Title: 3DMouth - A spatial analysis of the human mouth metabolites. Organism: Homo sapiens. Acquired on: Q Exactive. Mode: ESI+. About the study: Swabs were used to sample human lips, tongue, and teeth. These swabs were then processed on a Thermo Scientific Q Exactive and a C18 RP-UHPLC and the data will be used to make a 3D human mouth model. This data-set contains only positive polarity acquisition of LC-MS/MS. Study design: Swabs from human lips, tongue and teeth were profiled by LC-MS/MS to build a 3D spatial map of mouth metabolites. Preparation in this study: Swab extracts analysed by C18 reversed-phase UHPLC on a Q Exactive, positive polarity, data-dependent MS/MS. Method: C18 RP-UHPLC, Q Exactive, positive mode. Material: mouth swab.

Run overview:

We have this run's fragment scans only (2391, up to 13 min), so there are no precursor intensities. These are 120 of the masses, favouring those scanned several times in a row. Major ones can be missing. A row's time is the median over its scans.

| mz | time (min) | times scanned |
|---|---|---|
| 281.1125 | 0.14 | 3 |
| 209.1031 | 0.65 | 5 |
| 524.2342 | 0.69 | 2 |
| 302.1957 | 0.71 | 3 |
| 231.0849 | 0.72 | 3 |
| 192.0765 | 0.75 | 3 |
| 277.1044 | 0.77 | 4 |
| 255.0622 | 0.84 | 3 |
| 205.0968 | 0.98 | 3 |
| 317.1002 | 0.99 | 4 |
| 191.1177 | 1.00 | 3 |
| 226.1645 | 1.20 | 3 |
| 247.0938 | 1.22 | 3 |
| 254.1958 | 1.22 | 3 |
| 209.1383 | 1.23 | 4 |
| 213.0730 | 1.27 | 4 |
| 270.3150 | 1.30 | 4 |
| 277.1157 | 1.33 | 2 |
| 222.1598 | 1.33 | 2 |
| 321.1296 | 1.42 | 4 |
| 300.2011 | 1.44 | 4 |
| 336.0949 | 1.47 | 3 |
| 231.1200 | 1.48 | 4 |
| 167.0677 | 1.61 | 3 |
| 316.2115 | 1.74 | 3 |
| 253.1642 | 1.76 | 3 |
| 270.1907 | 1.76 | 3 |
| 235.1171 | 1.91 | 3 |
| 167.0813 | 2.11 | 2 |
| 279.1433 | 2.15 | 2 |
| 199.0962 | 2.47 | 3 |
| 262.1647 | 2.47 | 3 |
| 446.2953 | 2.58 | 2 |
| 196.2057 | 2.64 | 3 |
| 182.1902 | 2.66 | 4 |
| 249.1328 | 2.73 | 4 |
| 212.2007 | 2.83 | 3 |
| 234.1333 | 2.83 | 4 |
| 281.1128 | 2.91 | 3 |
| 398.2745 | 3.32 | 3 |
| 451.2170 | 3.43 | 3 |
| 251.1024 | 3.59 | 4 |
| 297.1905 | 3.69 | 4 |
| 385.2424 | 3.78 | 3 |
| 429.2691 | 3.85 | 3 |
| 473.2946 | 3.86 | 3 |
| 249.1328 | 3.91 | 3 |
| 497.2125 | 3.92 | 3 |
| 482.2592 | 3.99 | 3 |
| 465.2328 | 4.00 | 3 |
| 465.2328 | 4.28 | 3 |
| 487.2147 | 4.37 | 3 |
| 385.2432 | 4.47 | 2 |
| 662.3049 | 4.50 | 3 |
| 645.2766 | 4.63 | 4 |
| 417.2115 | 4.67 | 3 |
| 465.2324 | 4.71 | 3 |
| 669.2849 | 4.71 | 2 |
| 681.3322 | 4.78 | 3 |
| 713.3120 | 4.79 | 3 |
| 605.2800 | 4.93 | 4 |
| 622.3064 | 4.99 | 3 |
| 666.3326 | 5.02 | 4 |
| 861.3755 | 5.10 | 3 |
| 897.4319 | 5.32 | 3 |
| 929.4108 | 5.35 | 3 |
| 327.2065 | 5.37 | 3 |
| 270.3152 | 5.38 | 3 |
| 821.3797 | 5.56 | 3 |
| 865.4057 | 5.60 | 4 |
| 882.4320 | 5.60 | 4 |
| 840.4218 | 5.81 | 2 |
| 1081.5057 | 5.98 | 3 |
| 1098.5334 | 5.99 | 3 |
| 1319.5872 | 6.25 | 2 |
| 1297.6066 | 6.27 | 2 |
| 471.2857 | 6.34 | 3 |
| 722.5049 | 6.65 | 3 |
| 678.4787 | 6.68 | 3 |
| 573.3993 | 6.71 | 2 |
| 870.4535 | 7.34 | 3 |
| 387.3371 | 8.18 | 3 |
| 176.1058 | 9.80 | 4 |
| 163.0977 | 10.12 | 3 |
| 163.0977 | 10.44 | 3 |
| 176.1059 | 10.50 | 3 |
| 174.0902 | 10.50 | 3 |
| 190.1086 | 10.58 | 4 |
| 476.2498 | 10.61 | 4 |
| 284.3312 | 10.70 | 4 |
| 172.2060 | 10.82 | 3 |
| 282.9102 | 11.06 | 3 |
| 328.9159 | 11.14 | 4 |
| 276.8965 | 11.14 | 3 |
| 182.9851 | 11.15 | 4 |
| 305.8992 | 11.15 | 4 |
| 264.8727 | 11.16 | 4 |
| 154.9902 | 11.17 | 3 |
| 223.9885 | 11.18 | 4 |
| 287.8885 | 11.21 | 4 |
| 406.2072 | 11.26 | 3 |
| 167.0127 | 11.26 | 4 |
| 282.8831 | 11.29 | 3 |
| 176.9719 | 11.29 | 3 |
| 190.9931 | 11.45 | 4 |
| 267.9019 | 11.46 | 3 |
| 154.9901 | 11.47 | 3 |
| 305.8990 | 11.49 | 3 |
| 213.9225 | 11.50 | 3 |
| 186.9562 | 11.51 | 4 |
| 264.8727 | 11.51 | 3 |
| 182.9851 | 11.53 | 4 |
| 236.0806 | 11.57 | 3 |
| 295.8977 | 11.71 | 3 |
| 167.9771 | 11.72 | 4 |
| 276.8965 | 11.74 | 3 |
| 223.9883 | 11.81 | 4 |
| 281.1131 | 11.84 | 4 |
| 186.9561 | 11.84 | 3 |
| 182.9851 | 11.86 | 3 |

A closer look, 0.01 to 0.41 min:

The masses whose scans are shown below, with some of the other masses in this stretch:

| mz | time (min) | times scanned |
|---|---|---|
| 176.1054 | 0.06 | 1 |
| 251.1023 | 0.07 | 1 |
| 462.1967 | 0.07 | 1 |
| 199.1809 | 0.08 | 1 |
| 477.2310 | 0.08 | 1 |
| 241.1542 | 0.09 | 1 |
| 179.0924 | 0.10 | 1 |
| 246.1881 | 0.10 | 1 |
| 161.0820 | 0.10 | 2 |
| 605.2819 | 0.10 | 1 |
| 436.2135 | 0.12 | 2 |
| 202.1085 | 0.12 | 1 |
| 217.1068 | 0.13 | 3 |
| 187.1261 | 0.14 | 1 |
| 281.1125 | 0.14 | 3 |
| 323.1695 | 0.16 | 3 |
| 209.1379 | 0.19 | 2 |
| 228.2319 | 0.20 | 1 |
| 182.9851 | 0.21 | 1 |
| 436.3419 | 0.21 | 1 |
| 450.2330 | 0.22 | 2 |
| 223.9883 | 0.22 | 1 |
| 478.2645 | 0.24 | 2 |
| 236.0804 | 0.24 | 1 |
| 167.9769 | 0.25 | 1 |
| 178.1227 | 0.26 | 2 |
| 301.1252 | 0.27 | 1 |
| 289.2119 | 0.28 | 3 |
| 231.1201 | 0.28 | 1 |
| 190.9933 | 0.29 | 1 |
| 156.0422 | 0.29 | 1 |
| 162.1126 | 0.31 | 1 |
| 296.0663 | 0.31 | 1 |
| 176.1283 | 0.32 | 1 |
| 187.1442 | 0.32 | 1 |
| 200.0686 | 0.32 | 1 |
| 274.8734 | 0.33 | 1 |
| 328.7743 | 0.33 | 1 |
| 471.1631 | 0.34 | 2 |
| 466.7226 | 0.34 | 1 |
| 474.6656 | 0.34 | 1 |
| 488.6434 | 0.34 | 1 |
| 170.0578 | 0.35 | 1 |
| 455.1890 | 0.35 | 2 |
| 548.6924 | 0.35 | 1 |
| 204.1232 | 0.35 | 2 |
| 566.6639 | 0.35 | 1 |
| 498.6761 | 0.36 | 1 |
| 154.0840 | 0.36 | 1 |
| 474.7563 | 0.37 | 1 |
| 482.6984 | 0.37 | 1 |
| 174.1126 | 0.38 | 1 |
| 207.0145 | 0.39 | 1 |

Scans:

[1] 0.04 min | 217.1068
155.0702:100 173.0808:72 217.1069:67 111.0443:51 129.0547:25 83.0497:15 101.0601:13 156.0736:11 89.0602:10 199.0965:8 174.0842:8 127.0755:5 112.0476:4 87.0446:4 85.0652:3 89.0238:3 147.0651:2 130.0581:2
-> Composition C10H17O5+; not identified further.
Annotated peaks:
- 83.0497 = C5H7O+
- 89.0602 = C4H9O2+
- 101.0601 = C5H9O2+
- 111.0443 = C6H7O2+
- 127.0755 = C7H11O2+
- 129.0547 = C6H9O3+
- 199.0965 = C10H15O4+
- 217.1069 = precursor

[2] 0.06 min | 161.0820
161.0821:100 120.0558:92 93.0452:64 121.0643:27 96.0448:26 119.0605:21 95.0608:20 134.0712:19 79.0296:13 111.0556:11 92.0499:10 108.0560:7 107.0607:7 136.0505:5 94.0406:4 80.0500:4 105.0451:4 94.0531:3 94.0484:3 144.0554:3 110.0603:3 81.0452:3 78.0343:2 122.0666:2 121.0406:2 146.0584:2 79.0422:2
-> Composition C8H9N4+; not identified further.
Annotated peaks:
- 79.0296 = C4H3N2+
- 80.0500 = C5H6N+
- 92.0499 = C6H6N+
- 93.0452 = C5H5N2+
- 94.0406 = C4H4N3+
- 95.0608 = C5H7N2+
- 107.0607 = C6H7N2+
- 108.0560 = C5H6N3+
- 119.0605 = C7H7N2+
- 120.0558 = C6H6N3+
- 134.0712 = C7H8N3+
- 161.0821 = precursor

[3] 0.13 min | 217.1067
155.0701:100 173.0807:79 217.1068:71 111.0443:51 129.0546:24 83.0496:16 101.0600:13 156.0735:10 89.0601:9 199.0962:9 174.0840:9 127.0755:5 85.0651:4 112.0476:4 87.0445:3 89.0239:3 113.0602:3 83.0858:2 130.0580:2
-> Composition C10H17O5+; not identified further.
Annotated peaks:
- 83.0496 = C5H7O+
- 89.0601 = C4H9O2+
- 101.0600 = C5H9O2+
- 111.0443 = C6H7O2+
- 127.0755 = C7H11O2+
- 129.0546 = C6H9O3+
- 199.0962 = C10H15O4+
- 217.1068 = precursor

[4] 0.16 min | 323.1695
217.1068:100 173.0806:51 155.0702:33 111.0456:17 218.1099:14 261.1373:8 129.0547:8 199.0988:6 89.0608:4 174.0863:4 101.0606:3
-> Composition C14H27O8+; not identified further.
Annotated peaks:
- 89.0608 = C4H9O2+
- 111.0456 = C6H7O2+
- 129.0547 = C6H9O3+
- 217.1068 = C10H17O5+

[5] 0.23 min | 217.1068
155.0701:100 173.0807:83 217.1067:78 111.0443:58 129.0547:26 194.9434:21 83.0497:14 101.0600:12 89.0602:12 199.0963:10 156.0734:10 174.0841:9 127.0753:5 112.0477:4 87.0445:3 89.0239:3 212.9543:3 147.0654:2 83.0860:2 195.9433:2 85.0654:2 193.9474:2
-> Composition C10H17O5+; not identified further.
Annotated peaks:
- 83.0497 = C5H7O+
- 89.0602 = C4H9O2+
- 101.0600 = C5H9O2+
- 111.0443 = C6H7O2+
- 127.0753 = C7H11O2+
- 129.0547 = C6H9O3+
- 199.0963 = C10H15O4+
- 217.1067 = precursor

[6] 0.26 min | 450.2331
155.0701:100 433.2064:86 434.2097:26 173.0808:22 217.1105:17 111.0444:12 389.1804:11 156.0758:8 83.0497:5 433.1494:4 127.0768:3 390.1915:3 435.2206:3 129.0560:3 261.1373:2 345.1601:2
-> Likely 1,4,7,14,17,20-hexaoxacyclohexacosane-8,13,21,26-tetrone, O=C1CCCCC(=O)OCCOCCOC(=O)CCCCC(=O)OCCOCCO1 (C20H32O10, [M+NH4]+). Class: Carboxylic acids and derivatives.
Ranked candidates for C20H32O10 [M+NH4]+:
- 74% 1,4,7,14,17,20-hexaoxacyclohexacosane-8,13,21,26-tetrone, O=C1CCCCC(=O)OCCOCCOC(=O)CCCCC(=O)OCCOCCO1
- 26% not listed
Annotated peaks:
- 83.0497 = C5H7O+
- 111.0444 = C6H7O2+
- 389.1804 = C18H29O9+
- 433.2064 = C20H33O10+

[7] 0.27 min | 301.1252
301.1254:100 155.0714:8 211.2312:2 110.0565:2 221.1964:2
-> Best ion formula, uncertain: C12H22NaO7+. This scan alone may not settle the call.

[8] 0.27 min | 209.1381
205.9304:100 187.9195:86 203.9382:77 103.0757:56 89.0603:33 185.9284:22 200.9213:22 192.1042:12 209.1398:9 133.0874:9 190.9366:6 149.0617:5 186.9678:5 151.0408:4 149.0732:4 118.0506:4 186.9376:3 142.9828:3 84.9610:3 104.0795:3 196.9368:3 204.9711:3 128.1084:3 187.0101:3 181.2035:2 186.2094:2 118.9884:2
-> Likely formula C9H20O5 ([M+H]+, ion C9H21O5+). Much of the strong signal is not assigned to this ion.

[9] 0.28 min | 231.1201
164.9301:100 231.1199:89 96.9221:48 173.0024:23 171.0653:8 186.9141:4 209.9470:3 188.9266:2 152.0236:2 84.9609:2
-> Best ion formula, uncertain: C9H20NaO5+. This scan alone may not settle the call. Much of the strong signal is not assigned to this ion.

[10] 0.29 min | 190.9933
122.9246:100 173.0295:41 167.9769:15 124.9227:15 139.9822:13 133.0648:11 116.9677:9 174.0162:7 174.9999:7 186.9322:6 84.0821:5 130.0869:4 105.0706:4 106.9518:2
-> Likely inorganic or metal-containing ion. This scan alone may not settle the call.

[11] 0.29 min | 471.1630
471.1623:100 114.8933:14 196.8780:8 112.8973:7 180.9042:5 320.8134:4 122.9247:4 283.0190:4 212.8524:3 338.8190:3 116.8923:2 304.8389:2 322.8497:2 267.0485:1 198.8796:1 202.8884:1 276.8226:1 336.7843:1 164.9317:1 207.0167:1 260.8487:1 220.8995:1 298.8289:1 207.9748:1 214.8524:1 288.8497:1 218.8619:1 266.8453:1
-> Composition C20H32KO10+; not identified further. This ion alone may not settle the call.

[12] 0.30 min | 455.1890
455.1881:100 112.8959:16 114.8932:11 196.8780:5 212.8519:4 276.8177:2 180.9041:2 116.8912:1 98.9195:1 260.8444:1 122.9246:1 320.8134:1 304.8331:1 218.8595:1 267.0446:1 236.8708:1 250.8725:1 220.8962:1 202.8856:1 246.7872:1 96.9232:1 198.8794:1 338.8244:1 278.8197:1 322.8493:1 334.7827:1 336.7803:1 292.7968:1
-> Composition C20H32NaO10+; not identified further. This ion alone may not settle the call.

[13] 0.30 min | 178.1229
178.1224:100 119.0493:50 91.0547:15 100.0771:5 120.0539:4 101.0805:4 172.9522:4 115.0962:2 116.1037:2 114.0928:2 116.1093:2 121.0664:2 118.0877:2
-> Composition C11H16NO+; not identified further.
Annotated peaks:
- 91.0547 = C7H7+
- 100.0771 = C5H10NO+
- 114.0928 = C6H12NO+
- 119.0493 = C8H7O+
- 178.1224 = precursor

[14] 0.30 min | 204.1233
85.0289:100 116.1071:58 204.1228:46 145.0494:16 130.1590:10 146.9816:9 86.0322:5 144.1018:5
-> Composition C9H18NO4+; not identified further.
Annotated peaks:
- 85.0289 = C4H5O2+
- 116.1071 = C6H14NO+
- 144.1018 = C7H14NO2+
- 145.0494 = C6H9O4+
- 204.1228 = precursor

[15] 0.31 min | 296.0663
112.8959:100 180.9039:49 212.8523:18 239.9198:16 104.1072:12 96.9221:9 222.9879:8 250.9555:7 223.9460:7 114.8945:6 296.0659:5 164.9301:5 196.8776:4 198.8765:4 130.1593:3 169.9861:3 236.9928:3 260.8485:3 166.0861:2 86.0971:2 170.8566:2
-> Composition C8H20KNO6P+; not identified further. This scan alone may not settle the call. Much of the strong signal is not assigned to this ion.

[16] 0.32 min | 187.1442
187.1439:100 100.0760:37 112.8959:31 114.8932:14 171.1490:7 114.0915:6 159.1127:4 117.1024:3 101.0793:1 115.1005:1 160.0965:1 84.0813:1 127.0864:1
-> Best ion formula, uncertain: C9H19N2O2+.

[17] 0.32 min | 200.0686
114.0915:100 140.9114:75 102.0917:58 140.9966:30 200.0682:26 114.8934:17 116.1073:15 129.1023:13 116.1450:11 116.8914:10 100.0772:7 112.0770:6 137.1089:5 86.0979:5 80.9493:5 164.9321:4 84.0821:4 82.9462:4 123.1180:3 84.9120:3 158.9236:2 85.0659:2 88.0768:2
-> Likely Carnitine, C[N+](C)(C)CC(O)CC(=O)O (C7H15NO3, [M+K]+). This ion alone may not settle the call.
Annotated peaks:
- 84.0821 = C5H10N+
- 86.0979 = C5H12N+
- 100.0772 = C5H10NO+
- 102.0917 = C5H12NO+
- 112.0770 = C6H10NO+
- 114.0915 = C6H12NO+
- 116.1073 = C6H14NO+
- 140.9966 = C4H6KO3+
- 200.0682 = precursor

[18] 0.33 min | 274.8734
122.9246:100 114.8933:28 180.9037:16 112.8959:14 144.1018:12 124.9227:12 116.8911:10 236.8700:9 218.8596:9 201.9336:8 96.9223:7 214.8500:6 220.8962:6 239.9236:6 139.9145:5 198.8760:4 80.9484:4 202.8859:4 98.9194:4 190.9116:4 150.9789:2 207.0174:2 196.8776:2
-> Likely inorganic or metal-containing ion.

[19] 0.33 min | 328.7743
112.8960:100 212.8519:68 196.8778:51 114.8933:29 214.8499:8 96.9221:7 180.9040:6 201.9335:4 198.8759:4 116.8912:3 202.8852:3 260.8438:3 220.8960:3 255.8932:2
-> Likely inorganic or metal-containing ion.

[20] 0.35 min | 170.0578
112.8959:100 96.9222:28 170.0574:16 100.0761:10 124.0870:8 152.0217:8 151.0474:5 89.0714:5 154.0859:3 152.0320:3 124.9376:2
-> Best ion formula, uncertain: C9H9NNaO+. This ion alone may not settle the call. Much of the strong signal is not assigned to this ion.

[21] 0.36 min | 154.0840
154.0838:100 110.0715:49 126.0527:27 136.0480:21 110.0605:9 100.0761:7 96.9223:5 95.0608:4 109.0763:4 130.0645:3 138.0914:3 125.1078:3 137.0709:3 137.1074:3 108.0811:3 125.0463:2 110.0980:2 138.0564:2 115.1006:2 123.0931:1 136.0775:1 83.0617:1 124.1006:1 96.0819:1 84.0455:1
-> Best ion formula, uncertain: C6H13NNaO2+.
Annotated peaks:
- 100.0761 = C5H10NO+
- 126.0527 = C4H9NNaO2+
- 154.0838 = precursor

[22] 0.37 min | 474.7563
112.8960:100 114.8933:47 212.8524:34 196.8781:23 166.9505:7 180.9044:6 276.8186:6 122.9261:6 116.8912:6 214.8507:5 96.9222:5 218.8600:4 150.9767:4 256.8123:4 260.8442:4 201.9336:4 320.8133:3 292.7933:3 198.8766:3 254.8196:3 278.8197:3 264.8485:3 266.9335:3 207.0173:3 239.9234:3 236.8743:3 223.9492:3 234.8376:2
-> Likely inorganic or metal-containing ion.

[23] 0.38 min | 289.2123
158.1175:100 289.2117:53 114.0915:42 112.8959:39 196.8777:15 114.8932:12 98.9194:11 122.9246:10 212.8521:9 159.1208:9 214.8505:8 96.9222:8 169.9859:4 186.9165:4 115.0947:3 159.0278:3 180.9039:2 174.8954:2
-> Likely formula C14H28N2O4 ([M+H]+, ion C14H29N2O4+).
Annotated peaks:
- 114.0915 = C6H12NO+
- 158.1175 = C8H16NO2+
- 289.2117 = precursor

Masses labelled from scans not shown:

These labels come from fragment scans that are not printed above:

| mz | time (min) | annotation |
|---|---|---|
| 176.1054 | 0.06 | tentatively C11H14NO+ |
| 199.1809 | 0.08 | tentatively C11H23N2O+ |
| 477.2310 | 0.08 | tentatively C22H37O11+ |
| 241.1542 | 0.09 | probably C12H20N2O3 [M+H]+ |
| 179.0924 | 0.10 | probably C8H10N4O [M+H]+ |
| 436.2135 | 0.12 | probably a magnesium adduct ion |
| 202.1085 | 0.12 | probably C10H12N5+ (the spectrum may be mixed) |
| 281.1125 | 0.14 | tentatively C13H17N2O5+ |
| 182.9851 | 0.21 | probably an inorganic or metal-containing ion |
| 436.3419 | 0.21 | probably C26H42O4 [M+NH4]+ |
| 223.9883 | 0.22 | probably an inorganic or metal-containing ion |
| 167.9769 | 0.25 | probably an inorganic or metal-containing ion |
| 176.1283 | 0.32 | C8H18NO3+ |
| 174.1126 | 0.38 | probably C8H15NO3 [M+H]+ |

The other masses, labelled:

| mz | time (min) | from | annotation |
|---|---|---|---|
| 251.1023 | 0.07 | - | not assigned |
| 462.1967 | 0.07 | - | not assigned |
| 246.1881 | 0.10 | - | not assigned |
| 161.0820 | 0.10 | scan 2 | C8H9N4+ |
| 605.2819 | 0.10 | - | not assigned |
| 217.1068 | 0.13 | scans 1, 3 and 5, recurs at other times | C10H17O5+ (perhaps background, or a peak's tail) |
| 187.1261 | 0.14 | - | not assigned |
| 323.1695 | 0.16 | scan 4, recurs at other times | C14H27O8+ (perhaps background, or a peak's tail) |
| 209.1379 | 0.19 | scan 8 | probably C9H20O5 [M+H]+ (the spectrum may be mixed) |
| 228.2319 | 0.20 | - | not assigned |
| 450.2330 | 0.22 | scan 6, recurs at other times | likely 1,4,7,14,17,20-hexaoxacyclohexacosane-8,13,21,26-tetrone, C20H32O10 [M+NH4]+, usually a lab contaminant (perhaps background, or a peak's tail) |
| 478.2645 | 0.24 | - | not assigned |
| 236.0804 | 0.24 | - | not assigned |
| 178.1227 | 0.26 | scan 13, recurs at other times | C11H16NO+ (perhaps background, or a peak's tail) |
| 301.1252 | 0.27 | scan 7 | tentatively C12H22NaO7+ |
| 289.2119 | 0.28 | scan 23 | probably C14H28N2O4 [M+H]+ |
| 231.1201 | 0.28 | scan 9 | tentatively C9H20NaO5+ (the spectrum may be mixed) |
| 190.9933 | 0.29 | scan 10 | probably an inorganic or metal-containing ion |
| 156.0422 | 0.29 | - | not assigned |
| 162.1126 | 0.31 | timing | probably [M+H]+ of the molecule that gives 200.0686 (likely Carnitine) |
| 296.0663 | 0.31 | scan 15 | probably C8H20KNO6P+ (the spectrum may be mixed) |
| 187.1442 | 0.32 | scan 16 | tentatively C9H19N2O2+ |
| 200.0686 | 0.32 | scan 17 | likely Carnitine, C7H15NO3 [M+K]+ |
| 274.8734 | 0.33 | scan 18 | probably an inorganic or metal-containing ion |
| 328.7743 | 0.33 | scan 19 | probably an inorganic or metal-containing ion |
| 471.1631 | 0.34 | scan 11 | probably C20H32KO10+ |
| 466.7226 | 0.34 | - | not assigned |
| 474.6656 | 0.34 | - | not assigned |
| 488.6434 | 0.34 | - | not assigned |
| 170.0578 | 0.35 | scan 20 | tentatively C9H9NNaO+ (the spectrum may be mixed) |
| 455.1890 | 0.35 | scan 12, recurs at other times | probably C20H32NaO10+ (perhaps background, or a peak's tail) |
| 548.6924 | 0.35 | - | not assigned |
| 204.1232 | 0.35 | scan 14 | C9H18NO4+ |
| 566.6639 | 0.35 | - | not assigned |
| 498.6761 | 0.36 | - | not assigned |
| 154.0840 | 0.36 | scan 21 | tentatively C6H13NNaO2+ |
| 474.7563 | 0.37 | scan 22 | probably an inorganic or metal-containing ion |
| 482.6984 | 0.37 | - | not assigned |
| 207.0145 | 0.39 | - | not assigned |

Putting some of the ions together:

- At 0.32 min, 2 masses probably come from one molecule, likely Carnitine (C7H15NO3): 200.0686 [M+K]+ and 162.1126 [M+H]+.